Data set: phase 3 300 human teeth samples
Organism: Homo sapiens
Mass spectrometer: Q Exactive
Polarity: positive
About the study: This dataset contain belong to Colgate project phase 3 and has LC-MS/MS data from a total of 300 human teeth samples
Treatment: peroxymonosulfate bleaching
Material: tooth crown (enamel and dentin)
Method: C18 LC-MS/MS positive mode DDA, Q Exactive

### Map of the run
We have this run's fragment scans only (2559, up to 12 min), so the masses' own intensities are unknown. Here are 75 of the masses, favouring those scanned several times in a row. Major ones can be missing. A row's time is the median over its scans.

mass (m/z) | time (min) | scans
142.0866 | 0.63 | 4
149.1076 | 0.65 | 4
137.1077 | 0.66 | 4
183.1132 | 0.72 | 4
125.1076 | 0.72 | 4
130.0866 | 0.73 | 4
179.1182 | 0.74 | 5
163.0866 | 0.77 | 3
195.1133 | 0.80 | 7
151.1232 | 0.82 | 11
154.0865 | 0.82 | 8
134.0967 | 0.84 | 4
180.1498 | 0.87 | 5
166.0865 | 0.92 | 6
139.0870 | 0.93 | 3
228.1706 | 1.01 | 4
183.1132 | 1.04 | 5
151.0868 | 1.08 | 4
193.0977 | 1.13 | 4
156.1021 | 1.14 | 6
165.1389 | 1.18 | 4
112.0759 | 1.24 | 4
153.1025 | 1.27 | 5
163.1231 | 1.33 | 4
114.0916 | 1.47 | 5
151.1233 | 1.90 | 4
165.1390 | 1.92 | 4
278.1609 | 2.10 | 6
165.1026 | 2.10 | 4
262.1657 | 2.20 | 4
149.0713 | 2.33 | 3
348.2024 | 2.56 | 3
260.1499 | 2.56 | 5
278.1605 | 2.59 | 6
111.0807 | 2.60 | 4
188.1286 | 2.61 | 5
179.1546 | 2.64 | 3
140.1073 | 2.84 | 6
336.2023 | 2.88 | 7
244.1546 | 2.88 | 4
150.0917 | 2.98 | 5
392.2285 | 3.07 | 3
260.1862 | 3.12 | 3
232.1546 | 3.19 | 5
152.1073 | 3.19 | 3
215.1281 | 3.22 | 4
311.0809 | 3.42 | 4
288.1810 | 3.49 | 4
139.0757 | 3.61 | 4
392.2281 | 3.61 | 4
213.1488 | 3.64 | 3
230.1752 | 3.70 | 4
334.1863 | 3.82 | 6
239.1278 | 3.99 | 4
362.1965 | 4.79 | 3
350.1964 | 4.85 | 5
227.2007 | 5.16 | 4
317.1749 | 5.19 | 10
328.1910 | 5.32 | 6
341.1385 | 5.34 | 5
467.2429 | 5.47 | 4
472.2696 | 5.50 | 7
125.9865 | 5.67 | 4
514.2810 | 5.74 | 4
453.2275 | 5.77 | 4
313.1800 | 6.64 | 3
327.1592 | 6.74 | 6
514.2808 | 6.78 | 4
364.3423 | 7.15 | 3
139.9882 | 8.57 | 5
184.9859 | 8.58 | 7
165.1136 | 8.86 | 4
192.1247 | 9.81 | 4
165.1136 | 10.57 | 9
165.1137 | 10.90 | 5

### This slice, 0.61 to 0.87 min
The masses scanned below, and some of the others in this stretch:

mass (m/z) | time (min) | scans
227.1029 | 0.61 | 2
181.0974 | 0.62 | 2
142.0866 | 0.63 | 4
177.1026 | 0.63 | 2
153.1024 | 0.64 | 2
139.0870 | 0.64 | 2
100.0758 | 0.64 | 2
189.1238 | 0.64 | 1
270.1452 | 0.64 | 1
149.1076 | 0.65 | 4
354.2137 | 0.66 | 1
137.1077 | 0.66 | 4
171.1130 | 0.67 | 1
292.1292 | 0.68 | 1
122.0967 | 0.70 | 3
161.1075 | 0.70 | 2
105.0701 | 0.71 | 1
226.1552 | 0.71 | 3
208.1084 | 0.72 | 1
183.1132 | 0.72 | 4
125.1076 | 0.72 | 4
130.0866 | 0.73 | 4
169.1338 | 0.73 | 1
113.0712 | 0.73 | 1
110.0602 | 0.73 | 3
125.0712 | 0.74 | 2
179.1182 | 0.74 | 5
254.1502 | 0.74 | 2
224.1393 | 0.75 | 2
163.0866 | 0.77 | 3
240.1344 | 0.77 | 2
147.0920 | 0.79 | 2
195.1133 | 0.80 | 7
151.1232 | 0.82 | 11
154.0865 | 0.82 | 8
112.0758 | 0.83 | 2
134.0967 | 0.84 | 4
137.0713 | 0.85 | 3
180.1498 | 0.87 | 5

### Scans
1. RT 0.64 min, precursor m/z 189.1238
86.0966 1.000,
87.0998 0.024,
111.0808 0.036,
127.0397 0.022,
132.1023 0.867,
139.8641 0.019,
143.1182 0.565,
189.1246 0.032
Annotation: Fragment formulas: 132.1023 C6H14NO2+, 86.0966 C5H12N+. C8H17N2O3+; most likely C8H16N2O3 as [M+H]+. No structure assigned. Likely class: Carboxylic acids and derivatives.
Possible structures for C8H16N2O3 [M+H]+ (probability): Gly-Ile, CCC(C)C(NC(=O)CN)C(=O)O 0.16; Gly-Leu, CC(C)CC(NC(=O)CN)C(=O)O 0.12; other 0.72

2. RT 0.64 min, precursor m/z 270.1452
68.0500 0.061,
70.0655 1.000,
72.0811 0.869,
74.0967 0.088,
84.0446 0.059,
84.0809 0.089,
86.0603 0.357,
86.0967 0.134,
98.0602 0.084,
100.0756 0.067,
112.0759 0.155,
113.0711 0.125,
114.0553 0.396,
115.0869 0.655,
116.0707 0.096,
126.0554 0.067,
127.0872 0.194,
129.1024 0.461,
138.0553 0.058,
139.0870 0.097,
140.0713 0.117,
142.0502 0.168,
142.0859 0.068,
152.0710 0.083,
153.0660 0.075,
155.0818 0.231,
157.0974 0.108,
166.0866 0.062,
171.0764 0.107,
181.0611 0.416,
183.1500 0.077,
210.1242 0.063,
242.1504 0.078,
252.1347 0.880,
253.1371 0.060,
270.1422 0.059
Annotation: Assigned product ions: 252.1347 C12H18N3O3+, 181.0611 C8H9N2O3+, 129.1024 C6H13N2O+, 115.0869 C5H11N2O+, 72.0811 C4H10N+, 70.0655 C4H8N+. C12H20N3O4+; most likely C12H19N3O4 as [M+H]+. No structure assigned. Likely class: Carboxylic acids and derivatives.

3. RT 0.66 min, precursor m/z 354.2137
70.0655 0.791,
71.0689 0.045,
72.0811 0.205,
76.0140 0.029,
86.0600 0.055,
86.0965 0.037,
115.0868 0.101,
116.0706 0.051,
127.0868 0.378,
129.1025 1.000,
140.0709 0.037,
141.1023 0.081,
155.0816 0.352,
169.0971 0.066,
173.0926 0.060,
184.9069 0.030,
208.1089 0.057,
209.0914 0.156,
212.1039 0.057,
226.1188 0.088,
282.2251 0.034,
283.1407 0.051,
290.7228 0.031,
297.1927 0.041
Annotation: Fragments: 129.1025 C6H13N2O+, 70.0655 C4H8N+. C16H28N5O4+; most likely C16H27N5O4 as [M+H]+. No structure assigned.
Possible structures for C16H27N5O4 [M+H]+ (probability): CC(NC(=O)C1CCCN1C(=O)CN)C(=O)NCC(=O)N1CCCC1 (in silico) 0.09; CNC(=O)C1CCCN1C(=O)C(C)NC(=O)C1CCCN1C(=O)CN (in silico) 0.03; other 0.88

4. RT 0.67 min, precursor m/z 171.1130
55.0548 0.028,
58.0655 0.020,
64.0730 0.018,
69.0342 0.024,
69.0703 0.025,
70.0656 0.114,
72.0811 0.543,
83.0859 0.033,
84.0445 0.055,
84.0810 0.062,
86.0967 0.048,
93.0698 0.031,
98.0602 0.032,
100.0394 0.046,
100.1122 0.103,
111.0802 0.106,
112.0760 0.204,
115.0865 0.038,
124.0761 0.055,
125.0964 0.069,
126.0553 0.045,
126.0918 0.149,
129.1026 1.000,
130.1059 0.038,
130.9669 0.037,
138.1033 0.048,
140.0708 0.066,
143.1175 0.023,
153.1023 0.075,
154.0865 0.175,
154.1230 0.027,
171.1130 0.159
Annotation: Fragments: 154.0865 C8H12NO2+, 129.1026 C6H13N2O+, 112.0760 C6H10NO+, 72.0811 C4H10N+. The ion is C8H15N2O2+.

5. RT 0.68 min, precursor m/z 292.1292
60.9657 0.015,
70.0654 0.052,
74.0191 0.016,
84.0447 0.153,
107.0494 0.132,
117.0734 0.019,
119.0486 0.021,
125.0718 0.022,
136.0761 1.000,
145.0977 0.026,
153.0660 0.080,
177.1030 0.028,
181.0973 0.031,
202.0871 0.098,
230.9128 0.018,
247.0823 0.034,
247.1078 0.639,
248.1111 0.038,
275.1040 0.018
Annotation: Fragment formulas: 247.1078 C13H15N2O3+, 136.0761 C8H10NO+, 107.0494 C7H7O+, 84.0447 C4H6NO+. Best ion formula, uncertain: C14H18N3O4+. Likely class: Carboxylic acids and derivatives.

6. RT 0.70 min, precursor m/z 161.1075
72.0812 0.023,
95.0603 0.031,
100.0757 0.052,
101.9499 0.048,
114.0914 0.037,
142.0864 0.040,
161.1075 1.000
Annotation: The ion is C10H13N2+. This scan alone may not settle the call.

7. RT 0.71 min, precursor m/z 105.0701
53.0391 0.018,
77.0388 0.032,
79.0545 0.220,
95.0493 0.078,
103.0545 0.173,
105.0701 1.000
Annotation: Assigned product ions: 79.0545 C6H7+, 77.0388 C6H5+, 53.0391 C4H5+. The ion is C8H9+.

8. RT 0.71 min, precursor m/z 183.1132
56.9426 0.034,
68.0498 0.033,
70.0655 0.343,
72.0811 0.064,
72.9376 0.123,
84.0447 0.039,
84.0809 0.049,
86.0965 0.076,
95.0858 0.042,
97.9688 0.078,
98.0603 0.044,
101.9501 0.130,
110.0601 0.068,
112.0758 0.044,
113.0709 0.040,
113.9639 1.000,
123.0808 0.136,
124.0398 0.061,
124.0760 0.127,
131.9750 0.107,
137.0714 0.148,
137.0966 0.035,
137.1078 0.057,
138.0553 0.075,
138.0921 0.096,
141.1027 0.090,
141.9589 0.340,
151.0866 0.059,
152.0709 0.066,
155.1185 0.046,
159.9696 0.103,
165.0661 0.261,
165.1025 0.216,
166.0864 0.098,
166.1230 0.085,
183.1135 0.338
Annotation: Mass differences fit H2O to 165.1025, C2H6O to 137.0714. Best ion formula, uncertain: C9H15N2O2+. This scan alone may not settle the call. Much of the strong signal is not assigned to this ion.

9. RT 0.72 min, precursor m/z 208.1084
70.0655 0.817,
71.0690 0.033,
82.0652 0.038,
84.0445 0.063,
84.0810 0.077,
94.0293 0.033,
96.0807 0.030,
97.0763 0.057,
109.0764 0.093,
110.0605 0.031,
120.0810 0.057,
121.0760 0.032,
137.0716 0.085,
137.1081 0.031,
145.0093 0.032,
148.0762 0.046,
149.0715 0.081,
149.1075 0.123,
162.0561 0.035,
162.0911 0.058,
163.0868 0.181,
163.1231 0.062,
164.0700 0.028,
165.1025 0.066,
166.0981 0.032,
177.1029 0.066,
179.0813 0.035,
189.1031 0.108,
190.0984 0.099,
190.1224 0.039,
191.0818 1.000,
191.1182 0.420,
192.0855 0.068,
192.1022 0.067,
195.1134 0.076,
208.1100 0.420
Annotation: Peaks explained: 191.0818 C10H11N2O2+, 70.0655 C4H8N+. The ion is C10H14N3O2+.

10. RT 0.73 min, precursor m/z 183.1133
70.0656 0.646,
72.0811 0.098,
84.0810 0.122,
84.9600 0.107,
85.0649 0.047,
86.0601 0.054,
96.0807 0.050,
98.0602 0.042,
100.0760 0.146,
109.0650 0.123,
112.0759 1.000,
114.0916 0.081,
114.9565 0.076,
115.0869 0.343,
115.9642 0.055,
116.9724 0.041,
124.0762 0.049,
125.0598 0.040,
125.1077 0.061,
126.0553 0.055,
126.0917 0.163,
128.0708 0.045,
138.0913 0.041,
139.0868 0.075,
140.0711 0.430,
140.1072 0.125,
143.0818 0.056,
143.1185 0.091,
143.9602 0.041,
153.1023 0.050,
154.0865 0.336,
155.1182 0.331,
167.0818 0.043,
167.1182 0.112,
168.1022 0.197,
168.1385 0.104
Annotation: Mass differences fit CO to 155.1182, HNCO to 140.1072. Assigned product ions: 155.1182 C8H15N2O+, 154.0865 C8H12NO2+, 140.0711 C7H10NO2+, 115.0869 C5H11N2O+, 112.0759 C6H10NO+, 70.0656 C4H8N+. Best ion formula, uncertain: C9H15N2O2+.

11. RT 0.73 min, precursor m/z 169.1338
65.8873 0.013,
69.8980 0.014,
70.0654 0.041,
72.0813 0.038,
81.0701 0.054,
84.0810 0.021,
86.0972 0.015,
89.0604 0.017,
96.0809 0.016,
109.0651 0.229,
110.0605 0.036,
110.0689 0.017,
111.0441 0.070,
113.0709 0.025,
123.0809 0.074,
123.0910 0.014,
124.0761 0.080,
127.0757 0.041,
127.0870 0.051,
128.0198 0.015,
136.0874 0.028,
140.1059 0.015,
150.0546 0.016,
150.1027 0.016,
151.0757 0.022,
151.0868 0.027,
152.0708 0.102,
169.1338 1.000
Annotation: The ion is C9H17N2O+. Possibly formed in the source.

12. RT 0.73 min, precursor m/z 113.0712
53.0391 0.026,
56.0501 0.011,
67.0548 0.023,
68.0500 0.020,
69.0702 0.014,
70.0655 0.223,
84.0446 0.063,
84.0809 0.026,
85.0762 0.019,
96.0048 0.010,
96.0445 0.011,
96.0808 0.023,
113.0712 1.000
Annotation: Fragments: 84.0446 C4H6NO+, 70.0655 C4H8N+, 53.0391 C4H5+. The ion is C5H9N2O+.

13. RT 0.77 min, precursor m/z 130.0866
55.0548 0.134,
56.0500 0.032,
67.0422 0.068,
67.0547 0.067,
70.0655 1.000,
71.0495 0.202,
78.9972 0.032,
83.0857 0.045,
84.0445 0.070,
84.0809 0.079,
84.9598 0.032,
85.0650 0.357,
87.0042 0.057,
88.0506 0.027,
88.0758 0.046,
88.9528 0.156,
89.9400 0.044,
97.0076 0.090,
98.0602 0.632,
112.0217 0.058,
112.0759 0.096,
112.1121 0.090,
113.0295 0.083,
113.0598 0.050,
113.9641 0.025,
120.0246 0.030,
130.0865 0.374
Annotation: Peaks explained: 98.0602 C5H8NO+, 85.0650 C5H9O+, 71.0495 C4H7O+, 70.0655 C4H8N+. The ion is C6H12NO2+.

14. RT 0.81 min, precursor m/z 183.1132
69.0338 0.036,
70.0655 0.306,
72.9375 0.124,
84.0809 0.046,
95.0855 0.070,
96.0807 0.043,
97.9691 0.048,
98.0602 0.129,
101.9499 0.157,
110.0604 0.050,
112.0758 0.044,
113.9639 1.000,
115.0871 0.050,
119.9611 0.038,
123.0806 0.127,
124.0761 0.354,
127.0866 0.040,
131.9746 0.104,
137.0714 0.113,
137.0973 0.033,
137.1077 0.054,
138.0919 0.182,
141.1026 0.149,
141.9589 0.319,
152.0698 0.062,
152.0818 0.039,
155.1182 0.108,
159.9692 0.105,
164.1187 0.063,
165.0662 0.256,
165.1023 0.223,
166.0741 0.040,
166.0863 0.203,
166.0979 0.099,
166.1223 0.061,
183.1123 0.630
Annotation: Mass differences fit NH3 to 166.0863, H2O to 165.1023, C2H2O to 141.1026, CH3NO to 138.0919. Best ion formula, uncertain: C9H15N2O2+. This scan alone may not settle the call.

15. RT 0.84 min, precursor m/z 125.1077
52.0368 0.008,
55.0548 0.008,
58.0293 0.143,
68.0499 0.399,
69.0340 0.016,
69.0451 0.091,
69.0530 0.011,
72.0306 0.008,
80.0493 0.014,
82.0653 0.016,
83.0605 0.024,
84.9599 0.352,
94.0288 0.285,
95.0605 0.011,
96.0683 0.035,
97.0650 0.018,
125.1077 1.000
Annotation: Mass differences fit C4H8 to 69.0451. Best ion formula, uncertain: C7H13N2+. This scan alone may not settle the call.

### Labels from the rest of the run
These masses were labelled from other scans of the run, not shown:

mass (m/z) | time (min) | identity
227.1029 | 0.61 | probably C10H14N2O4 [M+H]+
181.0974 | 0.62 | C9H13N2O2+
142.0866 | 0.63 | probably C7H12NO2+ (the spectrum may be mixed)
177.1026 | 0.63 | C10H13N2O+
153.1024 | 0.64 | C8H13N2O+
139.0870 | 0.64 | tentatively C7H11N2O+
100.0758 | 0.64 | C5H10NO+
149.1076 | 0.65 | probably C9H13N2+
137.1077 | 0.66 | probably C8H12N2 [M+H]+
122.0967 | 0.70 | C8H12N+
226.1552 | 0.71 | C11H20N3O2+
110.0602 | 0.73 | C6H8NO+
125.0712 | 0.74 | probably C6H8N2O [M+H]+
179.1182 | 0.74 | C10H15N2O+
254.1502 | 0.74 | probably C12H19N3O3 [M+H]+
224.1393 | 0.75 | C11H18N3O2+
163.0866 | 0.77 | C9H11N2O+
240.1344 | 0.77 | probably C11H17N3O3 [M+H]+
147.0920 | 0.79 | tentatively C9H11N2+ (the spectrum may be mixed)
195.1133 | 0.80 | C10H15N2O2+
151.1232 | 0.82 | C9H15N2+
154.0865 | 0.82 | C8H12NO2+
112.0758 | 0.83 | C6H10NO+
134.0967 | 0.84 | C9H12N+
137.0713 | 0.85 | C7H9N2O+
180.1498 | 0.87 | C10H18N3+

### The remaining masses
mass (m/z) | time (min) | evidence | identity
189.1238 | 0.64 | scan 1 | probably C8H16N2O3 [M+H]+
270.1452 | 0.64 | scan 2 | probably C12H19N3O4 [M+H]+
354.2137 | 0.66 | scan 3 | probably C16H27N5O4 [M+H]+
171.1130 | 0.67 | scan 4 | C8H15N2O2+
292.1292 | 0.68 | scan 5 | tentatively C14H18N3O4+
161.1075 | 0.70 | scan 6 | probably C10H13N2+
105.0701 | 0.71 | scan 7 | C8H9+
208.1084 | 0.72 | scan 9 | C10H14N3O2+
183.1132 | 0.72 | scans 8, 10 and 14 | tentatively C9H15N2O2+ (the spectrum may be mixed)
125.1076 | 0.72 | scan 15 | tentatively C7H13N2+
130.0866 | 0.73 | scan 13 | C6H12NO2+
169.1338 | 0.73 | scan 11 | C9H17N2O+
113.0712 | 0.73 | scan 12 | C5H9N2O+